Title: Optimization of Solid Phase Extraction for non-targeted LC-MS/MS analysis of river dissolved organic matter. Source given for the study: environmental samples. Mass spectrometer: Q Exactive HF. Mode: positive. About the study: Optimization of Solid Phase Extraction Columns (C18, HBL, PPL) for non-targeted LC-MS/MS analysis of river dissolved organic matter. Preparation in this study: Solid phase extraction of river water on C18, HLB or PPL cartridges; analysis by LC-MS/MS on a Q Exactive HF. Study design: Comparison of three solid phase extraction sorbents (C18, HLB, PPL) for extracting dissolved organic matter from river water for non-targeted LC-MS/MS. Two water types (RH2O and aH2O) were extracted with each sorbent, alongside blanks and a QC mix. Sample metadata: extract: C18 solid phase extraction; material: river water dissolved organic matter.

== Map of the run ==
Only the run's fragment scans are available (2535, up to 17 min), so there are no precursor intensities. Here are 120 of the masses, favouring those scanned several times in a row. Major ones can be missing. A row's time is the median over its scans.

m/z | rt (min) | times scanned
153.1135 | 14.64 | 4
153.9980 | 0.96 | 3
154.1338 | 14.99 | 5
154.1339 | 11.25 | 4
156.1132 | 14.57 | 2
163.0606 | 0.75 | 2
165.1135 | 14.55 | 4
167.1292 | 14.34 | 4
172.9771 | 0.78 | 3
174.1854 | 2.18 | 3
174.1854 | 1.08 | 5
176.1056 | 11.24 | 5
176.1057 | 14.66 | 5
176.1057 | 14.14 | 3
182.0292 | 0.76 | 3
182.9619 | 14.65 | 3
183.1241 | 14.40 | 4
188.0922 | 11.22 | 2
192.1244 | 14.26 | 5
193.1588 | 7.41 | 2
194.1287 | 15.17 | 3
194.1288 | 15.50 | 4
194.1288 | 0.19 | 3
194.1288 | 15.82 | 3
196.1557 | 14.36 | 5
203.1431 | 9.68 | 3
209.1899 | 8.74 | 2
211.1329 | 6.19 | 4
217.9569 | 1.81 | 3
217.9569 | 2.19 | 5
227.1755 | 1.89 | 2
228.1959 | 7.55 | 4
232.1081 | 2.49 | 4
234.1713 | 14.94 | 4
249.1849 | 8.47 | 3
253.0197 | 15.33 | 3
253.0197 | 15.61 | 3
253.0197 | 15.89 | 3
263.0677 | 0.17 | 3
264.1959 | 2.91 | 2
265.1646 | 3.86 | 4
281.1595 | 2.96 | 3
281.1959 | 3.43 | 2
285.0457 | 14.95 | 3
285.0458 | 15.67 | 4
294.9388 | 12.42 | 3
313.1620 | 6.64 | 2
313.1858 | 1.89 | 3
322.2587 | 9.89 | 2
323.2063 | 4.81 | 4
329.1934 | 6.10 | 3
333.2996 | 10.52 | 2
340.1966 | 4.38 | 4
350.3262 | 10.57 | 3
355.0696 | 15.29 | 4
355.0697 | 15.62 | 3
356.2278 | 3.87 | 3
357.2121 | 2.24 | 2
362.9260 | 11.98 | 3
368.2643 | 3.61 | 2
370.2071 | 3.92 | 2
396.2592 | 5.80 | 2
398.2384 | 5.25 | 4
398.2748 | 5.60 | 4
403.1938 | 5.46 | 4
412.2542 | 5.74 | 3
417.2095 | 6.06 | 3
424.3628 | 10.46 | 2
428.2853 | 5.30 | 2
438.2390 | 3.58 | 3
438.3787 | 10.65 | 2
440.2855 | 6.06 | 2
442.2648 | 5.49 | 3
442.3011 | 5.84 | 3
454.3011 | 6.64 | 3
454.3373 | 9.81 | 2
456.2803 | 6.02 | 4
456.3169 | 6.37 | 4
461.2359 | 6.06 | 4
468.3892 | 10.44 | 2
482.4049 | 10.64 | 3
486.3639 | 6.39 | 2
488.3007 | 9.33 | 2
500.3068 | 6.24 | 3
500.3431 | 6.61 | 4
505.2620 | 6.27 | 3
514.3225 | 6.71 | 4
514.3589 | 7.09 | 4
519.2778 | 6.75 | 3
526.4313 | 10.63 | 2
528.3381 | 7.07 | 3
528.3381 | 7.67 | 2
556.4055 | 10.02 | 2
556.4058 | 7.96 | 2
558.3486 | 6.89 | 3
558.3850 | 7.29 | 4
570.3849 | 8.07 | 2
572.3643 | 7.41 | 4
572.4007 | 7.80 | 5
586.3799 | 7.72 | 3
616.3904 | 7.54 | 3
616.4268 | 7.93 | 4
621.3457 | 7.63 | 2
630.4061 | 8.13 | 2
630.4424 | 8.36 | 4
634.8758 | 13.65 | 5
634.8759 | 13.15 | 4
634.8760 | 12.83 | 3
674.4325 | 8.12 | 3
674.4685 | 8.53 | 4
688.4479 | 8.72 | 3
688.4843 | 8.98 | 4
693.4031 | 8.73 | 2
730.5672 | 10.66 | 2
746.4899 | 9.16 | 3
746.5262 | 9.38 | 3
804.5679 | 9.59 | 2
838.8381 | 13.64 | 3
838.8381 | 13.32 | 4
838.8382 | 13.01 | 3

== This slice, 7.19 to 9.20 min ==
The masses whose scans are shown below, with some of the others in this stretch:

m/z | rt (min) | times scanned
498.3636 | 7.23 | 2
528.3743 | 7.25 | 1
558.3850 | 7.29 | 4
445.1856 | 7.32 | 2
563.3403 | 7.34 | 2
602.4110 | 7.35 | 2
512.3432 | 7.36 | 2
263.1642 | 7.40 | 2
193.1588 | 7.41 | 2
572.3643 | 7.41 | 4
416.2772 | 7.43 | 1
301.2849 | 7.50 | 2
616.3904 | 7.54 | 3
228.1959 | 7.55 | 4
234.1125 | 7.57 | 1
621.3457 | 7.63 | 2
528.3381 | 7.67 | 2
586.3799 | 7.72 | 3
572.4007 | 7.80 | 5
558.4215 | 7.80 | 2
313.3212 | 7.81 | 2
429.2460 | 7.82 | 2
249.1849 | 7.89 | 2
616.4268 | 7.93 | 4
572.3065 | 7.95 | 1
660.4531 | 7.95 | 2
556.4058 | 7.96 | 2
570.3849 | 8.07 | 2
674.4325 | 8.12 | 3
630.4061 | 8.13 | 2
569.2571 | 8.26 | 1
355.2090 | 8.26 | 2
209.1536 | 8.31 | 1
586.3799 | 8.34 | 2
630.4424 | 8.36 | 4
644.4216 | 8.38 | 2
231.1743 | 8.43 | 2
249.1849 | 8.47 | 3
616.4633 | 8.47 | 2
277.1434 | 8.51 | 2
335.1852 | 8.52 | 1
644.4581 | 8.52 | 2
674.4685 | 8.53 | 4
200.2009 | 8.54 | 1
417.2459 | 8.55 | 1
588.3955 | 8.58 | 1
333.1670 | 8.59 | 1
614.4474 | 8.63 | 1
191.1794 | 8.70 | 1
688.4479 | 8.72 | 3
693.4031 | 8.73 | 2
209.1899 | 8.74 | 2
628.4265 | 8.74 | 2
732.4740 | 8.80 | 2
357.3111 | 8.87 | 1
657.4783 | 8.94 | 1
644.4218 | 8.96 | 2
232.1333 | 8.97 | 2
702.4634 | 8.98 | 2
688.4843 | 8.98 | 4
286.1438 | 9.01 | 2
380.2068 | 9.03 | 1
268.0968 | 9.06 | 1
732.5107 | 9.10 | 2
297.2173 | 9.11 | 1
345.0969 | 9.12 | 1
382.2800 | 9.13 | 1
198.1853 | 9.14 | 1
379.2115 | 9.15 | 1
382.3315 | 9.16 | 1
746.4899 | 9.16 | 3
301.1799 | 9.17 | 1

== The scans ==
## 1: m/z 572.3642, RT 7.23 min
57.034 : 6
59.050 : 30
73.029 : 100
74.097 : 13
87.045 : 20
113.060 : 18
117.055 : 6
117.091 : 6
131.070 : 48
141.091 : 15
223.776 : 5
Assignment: Tentative composition C26H54NO12+.
Fragment ions:
  57.034 C3H5O+
  59.050 C3H7O+
  73.029 C3H5O2+
  87.045 C4H7O2+
  113.060 C6H9O2+
  117.055 C5H9O3+
  117.091 C6H13O2+
  131.070 C6H11O3+
  141.091 C8H13O2+

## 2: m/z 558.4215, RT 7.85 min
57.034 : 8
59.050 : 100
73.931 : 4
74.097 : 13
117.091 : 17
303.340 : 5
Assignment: Likely PPG (9), CC(O)COC(C)COC(C)COC(C)COC(C)COC(C)COC(C)COC(C)COC(C)CO (C27H56O10, [M+NH4]+). Class: Organooxygen compounds.
Candidates for C27H56O10 [M+NH4]+, with the chance of each:
  85% PPG (9), CC(O)COC(C)COC(C)COC(C)COC(C)COC(C)COC(C)COC(C)COC(C)CO
  15% not listed
Fragment ions:
  57.034 C3H5O+
  59.050 C3H7O+
  117.091 C6H13O2+

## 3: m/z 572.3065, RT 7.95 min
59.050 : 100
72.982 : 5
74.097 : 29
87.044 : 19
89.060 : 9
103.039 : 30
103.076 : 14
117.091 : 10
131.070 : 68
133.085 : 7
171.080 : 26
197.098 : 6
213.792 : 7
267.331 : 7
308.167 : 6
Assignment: Fragments with one fitting formula: 131.070 C6H11O3+, 117.091 C6H13O2+, 103.039 C4H7O3+, 89.060 C4H9O2+, 87.044 C4H7O2+. No formula scored well. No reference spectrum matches.

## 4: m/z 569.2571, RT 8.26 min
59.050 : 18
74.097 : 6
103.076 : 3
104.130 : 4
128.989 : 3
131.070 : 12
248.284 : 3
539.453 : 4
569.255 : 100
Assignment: Fragments with one fitting formula: 131.070 C6H11O3+, 103.076 C5H11O2+, 74.097 C4H12N+. No formula scored well. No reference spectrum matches.

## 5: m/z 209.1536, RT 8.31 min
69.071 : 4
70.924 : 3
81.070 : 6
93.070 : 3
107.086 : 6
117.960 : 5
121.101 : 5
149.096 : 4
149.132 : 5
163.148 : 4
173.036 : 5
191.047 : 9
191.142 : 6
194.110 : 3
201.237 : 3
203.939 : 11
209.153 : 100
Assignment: The ion is C13H21O2+.
Fragment ions:
  69.071 C5H9+
  81.070 C6H9+
  93.070 C7H9+
  107.086 C8H11+
  121.101 C9H13+ (C4H8O2 lost)
  149.096 C10H13O+ (C3H8O lost)
  149.132 C11H17+ (C2H4O2 lost)
  163.148 C12H19+ (CH2O2 lost)
  191.142 C13H19O+ (H2O lost)
  209.153 C13H21O2+ precursor

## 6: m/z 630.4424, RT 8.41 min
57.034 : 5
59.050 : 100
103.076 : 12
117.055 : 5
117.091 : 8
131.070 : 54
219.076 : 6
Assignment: Likely formula C30H60O12 ([M+NH4]+, ion C30H64NO12+).
Candidates for C30H60O12 [M+NH4]+, with the chance of each:
  11% CC(O)COC(C)COC(C)COC(C)COC(C)COC(C)COC(C)COC(C)COC(C)COC(C)C(=O)O (in silico)
  4% CC(O)COC(C)COC(C)COC(C)COC(C)COC(C)COC(C)COC(C)COC(C)COCCC(=O)O
  85% not listed
Fragment ions:
  57.034 C3H5O+
  59.050 C3H7O+
  103.076 C5H11O2+
  117.055 C5H9O3+
  117.091 C6H13O2+
  131.070 C6H11O3+

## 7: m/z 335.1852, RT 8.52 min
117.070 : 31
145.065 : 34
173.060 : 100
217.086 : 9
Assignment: Likely formula C19H26O5 ([M+H]+, ion C19H27O5+).
Fragment ions:
  117.070 C9H9+
  145.065 C10H9O+
  173.060 C11H9O2+
  217.086 C13H13O3+

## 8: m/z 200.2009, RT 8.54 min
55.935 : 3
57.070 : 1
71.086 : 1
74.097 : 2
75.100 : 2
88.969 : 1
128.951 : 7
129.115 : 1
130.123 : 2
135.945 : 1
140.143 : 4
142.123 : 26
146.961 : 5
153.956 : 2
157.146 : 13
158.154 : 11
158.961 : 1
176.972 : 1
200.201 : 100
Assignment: Likely formula C12H25NO ([M+H]+, ion C12H26NO+).
Fragment ions:
  57.070 C4H9+
  71.086 C5H11+
  74.097 C4H12N+
  130.123 C7H16NO+ (C5H10 lost)
  140.143 C9H18N+ (C3H8O lost)
  142.123 C8H16NO+ (C4H10 lost)
  158.154 C9H20NO+ (C3H6 lost)
  200.201 C12H26NO+ precursor

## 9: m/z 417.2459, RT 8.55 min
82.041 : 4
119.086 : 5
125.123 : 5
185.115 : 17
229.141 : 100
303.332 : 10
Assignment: Ranked ion formulas (unconfirmed): C19H38NaO8+ 0.25. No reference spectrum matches.

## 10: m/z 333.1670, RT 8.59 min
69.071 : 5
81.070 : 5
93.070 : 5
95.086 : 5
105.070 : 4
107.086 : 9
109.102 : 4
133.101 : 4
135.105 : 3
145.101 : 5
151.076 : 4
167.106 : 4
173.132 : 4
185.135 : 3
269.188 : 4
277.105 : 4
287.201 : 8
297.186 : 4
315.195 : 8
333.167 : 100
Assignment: Likely formula C17H26O5 ([M+Na]+, ion C17H26NaO5+). This ion alone may not settle the call.
Fragment ions:
  69.071 C5H9+
  81.070 C6H9+
  93.070 C7H9+
  95.086 C7H11+
  105.070 C8H9+
  107.086 C8H11+
  109.102 C8H13+
  133.101 C10H13+
  145.101 C11H13+
  151.076 C9H11O2+
  167.106 C10H15O2+
  173.132 C13H17+
  277.105 C13H18NaO5+ (C4H8 lost)
  333.167 C17H26NaO5+ precursor

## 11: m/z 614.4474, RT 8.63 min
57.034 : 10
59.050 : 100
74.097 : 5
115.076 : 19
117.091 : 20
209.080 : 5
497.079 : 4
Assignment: Likely formula C30H60O11 ([M+NH4]+, ion C30H64NO11+). Class: Organooxygen compounds.
Candidates for C30H60O11 [M+NH4]+, with the chance of each:
  16% CC(O)COC(C)COC(C)COC(C)COC(C)COC(C)COC(C)COC(C)COC(C)COCC1CO1 (in silico)
  6% CC(CO)OCC(C)OCC(C)OCC(C)OCC(C)OCC(C)OCC(C)OCC(C)OCC(C)OCC1CO1 (in silico)
  78% not listed
Fragment ions:
  57.034 C3H5O+
  59.050 C3H7O+
  115.076 C6H11O2+
  117.091 C6H13O2+
  209.080 C11H13O4+

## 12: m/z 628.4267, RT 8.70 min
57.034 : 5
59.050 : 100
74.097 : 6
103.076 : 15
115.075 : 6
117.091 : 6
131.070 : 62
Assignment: Likely formula C30H58O12 ([M+NH4]+, ion C30H62NO12+).
Fragment ions:
  57.034 C3H5O+
  59.050 C3H7O+
  103.076 C5H11O2+
  115.075 C6H11O2+
  117.091 C6H13O2+
  131.070 C6H11O3+

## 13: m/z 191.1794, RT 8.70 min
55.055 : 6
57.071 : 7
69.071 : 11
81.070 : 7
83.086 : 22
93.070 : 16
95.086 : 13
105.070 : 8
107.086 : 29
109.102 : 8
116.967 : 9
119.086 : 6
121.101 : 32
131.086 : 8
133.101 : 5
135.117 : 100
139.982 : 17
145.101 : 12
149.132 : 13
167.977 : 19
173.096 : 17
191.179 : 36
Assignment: The ion is C14H23+.
Fragment ions:
  55.055 C4H7+
  57.071 C4H9+
  69.071 C5H9+
  81.070 C6H9+
  83.086 C6H11+
  93.070 C7H9+ (C7H14 lost)
  95.086 C7H11+ (C7H12 lost)
  105.070 C8H9+ (C6H14 lost)
  107.086 C8H11+ (C6H12 lost)
  109.102 C8H13+ (C6H10 lost)
  119.086 C9H11+ (C5H12 lost)
  121.101 C9H13+ (C5H10 lost)
  133.101 C10H13+ (C4H10 lost)
  135.117 C10H15+ (C4H8 lost)
  149.132 C11H17+ (C3H6 lost)
  191.179 C14H23+ precursor

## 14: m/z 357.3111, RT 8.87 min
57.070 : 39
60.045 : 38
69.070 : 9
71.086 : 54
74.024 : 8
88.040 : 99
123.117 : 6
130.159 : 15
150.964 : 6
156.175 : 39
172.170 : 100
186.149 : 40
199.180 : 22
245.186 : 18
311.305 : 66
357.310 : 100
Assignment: Likely formula C20H40N2O3 ([M+H]+, ion C20H41N2O3+). Class: Carboxylic acids and derivatives.
Fragment ions:
  57.070 C4H9+
  60.045 C2H6NO+
  69.070 C5H9+
  71.086 C5H11+
  74.024 C2H4NO2+
  88.040 C3H6NO2+
  123.117 C9H15+
  130.159 C8H20N+
  156.175 C10H22N+
  172.170 C10H22NO+
  186.149 C10H20NO2+
  199.180 C11H23N2O+
  245.186 C12H25N2O3+
  311.305 C19H39N2O+ (CH2O2 lost)
  357.310 C20H41N2O3+ precursor

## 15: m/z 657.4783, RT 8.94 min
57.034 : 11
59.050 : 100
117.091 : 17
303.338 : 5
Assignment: Best structure, with high confidence: PPG (11), CC(O)COC(C)COC(C)COC(C)COC(C)COC(C)COC(C)COC(C)COC(C)COC(C)COC(C)CO (C33H68O12, [M+H]+). Class: Organooxygen compounds.
Candidates for C33H68O12 [M+H]+, with the chance of each:
  94% PPG (11), CC(O)COC(C)COC(C)COC(C)COC(C)COC(C)COC(C)COC(C)COC(C)COC(C)COC(C)CO
  6% not listed
Fragment ions:
  57.034 C3H5O+
  59.050 C3H7O+
  117.091 C6H13O2+

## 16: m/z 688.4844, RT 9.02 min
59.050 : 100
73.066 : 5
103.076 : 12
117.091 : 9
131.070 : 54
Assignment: Likely formula C33H66O13 ([M+NH4]+, ion C33H70NO13+). Class: Organooxygen compounds.
Candidates for C33H66O13 [M+NH4]+, with the chance of each:
  10% CC(O)COC(C)COC(C)COC(C)COC(C)COC(C)COC(C)COC(C)COC(C)COC(C)COC(C)C(=O)O (in silico)
  8% CC(O)COC(C)COC(C)COC(C)COC(C)COC(C)COC(C)COC(C)COC(C)COC(C)COCCC(=O)O
  82% not listed
Fragment ions:
  59.050 C3H7O+
  73.066 C4H9O+
  103.076 C5H11O2+
  117.091 C6H13O2+
  131.070 C6H11O3+

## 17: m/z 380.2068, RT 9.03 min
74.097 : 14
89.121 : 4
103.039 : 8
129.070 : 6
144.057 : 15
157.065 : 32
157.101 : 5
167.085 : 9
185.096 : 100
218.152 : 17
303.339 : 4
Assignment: Tentative composition C20H30NO6+.
Fragment ions:
  74.097 C4H12N+
  103.039 C4H7O3+
  129.070 C10H9+
  144.057 C10H8O+•
  157.065 C11H9O+
  157.101 C12H13+
  167.085 C13H11+
  185.096 C13H13O+

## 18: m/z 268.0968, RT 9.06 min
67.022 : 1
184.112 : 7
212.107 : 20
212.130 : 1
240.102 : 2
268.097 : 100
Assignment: The ion is C16H14NO3+. Class: Coumarins and derivatives. May be an in-source fragment.
Fragment ions:
  184.112 C13H14N+ (C3O3 lost)
  212.107 C14H14NO+ (C2O2 lost)
  240.102 C15H14NO2+ (CO lost)
  268.097 C16H14NO3+ precursor

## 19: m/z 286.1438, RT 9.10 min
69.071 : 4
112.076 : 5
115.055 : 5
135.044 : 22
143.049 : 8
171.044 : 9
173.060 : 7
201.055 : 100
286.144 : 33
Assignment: Neutral formula C17H19NO3 ([M+H]+); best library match Piperine, SMILES O=C(C=CC=Cc1ccc2c(c1)OCO2)N1CCCCC1. (Alkaloids and derivatives).
Fragment ions:
  69.071 C5H9+
  112.076 C6H10NO+ (*C(=O)N1CCCCC1)
  115.055 C9H7+
  135.044 C8H7O2+
  143.049 C10H7O+
  171.044 C11H7O2+
  173.060 C11H9O2+ (*C=CC=Cc1ccc2c(c1)OCO2)
  201.055 C12H9O3+ (*C(=O)C=CC=Cc1ccc2c(c1)OCO2)
  286.144 C17H20NO3+ precursor

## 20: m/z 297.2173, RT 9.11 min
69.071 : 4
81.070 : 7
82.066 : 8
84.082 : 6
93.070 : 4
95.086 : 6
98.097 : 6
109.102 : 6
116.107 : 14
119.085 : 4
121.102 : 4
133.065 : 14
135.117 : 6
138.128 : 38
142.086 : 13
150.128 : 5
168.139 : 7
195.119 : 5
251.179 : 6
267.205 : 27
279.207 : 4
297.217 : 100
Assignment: The ion is C16H29N2O3+.
Fragment ions:
  69.071 C5H9+
  81.070 C6H9+
  82.066 C5H8N+
  84.082 C5H10N+
  93.070 C7H9+
  95.086 C7H11+
  98.097 C6H12N+
  109.102 C8H13+
  116.107 C6H14NO+
  119.085 C9H11+
  121.102 C9H13+
  133.065 C9H9O+
  135.117 C10H15+
  138.128 C9H16N+
  142.086 C7H12NO2+
  150.128 C10H16N+
  168.139 C10H18NO+
  279.207 C16H27N2O2+ (H2O lost)
  297.217 C16H29N2O3+ precursor

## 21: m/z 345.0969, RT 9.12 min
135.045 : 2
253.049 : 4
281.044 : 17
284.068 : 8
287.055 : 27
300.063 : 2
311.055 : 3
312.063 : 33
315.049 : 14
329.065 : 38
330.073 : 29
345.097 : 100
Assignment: Neutral formula C18H16O7 ([M+H]+); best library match santin, SMILES COc1ccc(-c2oc3cc(O)c(OC)c(O)c3c(=O)c2OC)cc1. (Phenylpropanoids and polyketides > Flavonoids).
Fragment ions:
  135.045 C8H7O2+
  253.049 C15H9O4+ (C3H8O3 lost)
  281.044 C16H9O5+
  284.068 C16H12O5+•
  287.055 C15H11O6+ (C3H6O lost)
  311.055 C17H11O6+
  312.063 C17H12O6+•
  329.065 C17H13O7+ (CH4 lost)
  330.073 C17H14O7+•
  345.097 C18H17O7+ precursor

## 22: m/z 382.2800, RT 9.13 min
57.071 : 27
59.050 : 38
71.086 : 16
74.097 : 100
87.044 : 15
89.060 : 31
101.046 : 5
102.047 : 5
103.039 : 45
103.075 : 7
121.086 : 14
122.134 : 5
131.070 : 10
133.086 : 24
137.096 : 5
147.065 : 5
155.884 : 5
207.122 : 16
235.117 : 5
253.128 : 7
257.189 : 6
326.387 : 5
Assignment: The ion is C18H40NO7+.
Fragment ions:
  57.071 C4H9+
  59.050 C3H7O+
  71.086 C5H11+
  87.044 C4H7O2+
  89.060 C4H9O2+
  103.039 C4H7O3+
  103.075 C5H11O2+
  121.086 C5H13O3+
  131.070 C6H11O3+
  133.086 C6H13O3+
  137.096 C9H13O+
  147.065 C6H11O4+
  207.122 C9H19O5+
  253.128 C10H21O7+

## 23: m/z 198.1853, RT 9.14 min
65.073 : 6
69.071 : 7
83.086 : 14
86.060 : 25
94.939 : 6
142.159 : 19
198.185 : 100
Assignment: Likely formula C12H23NO ([M+H]+, ion C12H24NO+).
Candidates for C12H23NO [M+H]+, with the chance of each:
  28% Azacyclotridecan-2-one, O=C1CCCCCCCCCCCN1
  72% not listed
Fragment ions:
  69.071 C5H9+
  83.086 C6H11+
  86.060 C4H8NO+
  142.159 C9H20N+ (C3H4O lost)
  198.185 C12H24NO+ precursor

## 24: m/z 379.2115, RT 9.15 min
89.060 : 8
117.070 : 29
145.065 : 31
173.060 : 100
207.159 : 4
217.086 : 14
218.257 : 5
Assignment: Likely formula C21H30O6 ([M+H]+, ion C21H31O6+). Class: Benzene and substituted derivatives.
Fragment ions:
  117.070 C9H9+
  145.065 C10H9O+
  173.060 C11H9O2+
  207.159 C10H23O4+
  217.086 C13H13O3+

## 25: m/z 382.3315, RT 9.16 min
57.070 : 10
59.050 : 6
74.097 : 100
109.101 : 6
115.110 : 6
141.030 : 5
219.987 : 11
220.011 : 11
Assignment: The ion is C23H44NO3+. Class: Fatty Acyls.
Fragment ions:
  57.070 C4H9+
  59.050 C3H7O+
  74.097 C4H12N+
  109.101 C8H13+

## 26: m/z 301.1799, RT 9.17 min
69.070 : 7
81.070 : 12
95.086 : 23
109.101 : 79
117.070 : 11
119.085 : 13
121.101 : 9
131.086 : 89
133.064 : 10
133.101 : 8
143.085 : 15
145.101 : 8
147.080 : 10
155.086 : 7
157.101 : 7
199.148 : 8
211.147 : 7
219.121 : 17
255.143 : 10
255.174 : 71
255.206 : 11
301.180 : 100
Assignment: Likely formula C19H24O3 ([M+H]+, ion C19H25O3+). Class: Prenol lipids.
Candidates for C19H24O3 [M+H]+, with the chance of each:
  49% Angustanoic acid G, CC(=O)c1ccc2c(c1)CCC1C(C)(C(=O)O)CCCC21C
  51% not listed
Fragment ions:
  69.070 C5H9+
  81.070 C6H9+
  95.086 C7H11+
  109.101 C8H13+
  117.070 C9H9+
  119.085 C9H11+
  121.101 C9H13+
  131.086 C10H11+
  133.064 C9H9O+
  133.101 C10H13+
  143.085 C11H11+
  145.101 C11H13+
  147.080 C10H11O+
  155.086 C12H11+
  157.101 C12H13+
  199.148 C15H19+
  255.174 C18H23O+ (CH2O2 lost)
  301.180 C19H25O3+ precursor

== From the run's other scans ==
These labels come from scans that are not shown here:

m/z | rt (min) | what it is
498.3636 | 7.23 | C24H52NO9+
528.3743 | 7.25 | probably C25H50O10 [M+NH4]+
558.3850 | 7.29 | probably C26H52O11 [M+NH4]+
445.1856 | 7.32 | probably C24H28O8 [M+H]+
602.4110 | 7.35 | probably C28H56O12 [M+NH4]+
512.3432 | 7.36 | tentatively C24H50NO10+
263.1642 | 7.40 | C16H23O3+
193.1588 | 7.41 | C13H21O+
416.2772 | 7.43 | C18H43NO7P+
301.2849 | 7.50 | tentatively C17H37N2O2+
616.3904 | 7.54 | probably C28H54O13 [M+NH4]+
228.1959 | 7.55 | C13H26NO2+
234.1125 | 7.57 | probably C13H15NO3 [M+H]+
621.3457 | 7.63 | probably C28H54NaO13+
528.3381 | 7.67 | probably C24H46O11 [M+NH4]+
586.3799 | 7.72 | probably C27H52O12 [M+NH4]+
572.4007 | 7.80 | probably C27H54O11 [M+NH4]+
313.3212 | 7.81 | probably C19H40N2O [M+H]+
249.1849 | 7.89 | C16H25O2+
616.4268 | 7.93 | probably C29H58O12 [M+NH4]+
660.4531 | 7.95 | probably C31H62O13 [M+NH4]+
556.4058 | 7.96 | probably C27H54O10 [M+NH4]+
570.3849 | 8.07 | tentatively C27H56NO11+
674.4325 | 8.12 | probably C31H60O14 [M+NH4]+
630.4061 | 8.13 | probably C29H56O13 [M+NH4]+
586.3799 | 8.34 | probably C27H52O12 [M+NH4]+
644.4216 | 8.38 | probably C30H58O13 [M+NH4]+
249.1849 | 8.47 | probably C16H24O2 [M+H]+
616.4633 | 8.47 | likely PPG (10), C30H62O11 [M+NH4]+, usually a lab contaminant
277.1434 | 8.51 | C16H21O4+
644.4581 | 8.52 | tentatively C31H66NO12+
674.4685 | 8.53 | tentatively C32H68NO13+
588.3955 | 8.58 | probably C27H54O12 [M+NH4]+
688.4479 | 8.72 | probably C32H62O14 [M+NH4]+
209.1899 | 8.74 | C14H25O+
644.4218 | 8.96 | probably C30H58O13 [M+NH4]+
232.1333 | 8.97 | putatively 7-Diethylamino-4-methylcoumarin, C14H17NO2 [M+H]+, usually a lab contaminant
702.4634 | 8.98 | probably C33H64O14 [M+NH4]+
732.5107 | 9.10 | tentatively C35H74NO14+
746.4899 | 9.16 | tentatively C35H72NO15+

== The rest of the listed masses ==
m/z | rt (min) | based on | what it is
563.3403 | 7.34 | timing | probably [M+Na]+ of the molecule that gives 558.3850 (C26H52O11)
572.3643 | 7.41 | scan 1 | tentatively C26H54NO12+
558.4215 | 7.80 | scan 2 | likely PPG (9), C27H56O10 [M+NH4]+, usually a lab contaminant
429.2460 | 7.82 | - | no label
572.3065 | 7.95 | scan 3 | no label
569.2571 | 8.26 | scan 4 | no label
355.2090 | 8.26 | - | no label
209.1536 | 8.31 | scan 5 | C13H21O2+
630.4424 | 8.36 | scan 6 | probably C30H60O12 [M+NH4]+
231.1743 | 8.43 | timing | probably [M+H-H2O]+ of the molecule that gives 249.1849 (C16H24O2)
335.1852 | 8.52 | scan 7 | probably C19H26O5 [M+H]+
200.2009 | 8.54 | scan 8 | probably C12H25NO [M+H]+
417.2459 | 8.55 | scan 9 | no label
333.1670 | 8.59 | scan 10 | probably C17H26O5 [M+Na]+
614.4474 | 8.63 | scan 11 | probably C30H60O11 [M+NH4]+
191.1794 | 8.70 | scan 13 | C14H23+
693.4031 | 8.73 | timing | probably [M+Na]+ of the molecule that gives 688.4479 (C32H62O14)
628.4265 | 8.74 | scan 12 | probably C30H58O12 [M+NH4]+
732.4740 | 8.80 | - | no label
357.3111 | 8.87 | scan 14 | probably C20H40N2O3 [M+H]+
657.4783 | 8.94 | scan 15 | PPG (11), C33H68O12 [M+H]+, usually a lab contaminant
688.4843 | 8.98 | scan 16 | probably C33H66O13 [M+NH4]+
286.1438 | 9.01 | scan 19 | putatively Piperine, C17H19NO3 [M+H]+
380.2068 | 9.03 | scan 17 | tentatively C20H30NO6+
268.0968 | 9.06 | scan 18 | C16H14NO3+
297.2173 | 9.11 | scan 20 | C16H29N2O3+
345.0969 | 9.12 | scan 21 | putatively santin, C18H16O7 [M+H]+
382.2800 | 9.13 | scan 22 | C18H40NO7+
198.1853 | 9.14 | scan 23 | probably C12H23NO [M+H]+
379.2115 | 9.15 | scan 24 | probably C21H30O6 [M+H]+
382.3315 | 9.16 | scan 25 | C23H44NO3+
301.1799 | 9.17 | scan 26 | probably C19H24O3 [M+H]+

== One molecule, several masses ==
- At 7.29 min, 2 masses probably come from one molecule, C26H52O11: 558.3850 [M+NH4]+ and 563.3403 [M+Na]+.
- At 8.47 min, 2 masses probably come from one molecule, C16H24O2: 249.1849 [M+H]+ and 231.1743 [M+H-H2O]+.
- At 8.72 min, 2 masses probably come from one molecule, C32H62O14: 688.4479 [M+NH4]+ and 693.4031 [M+Na]+.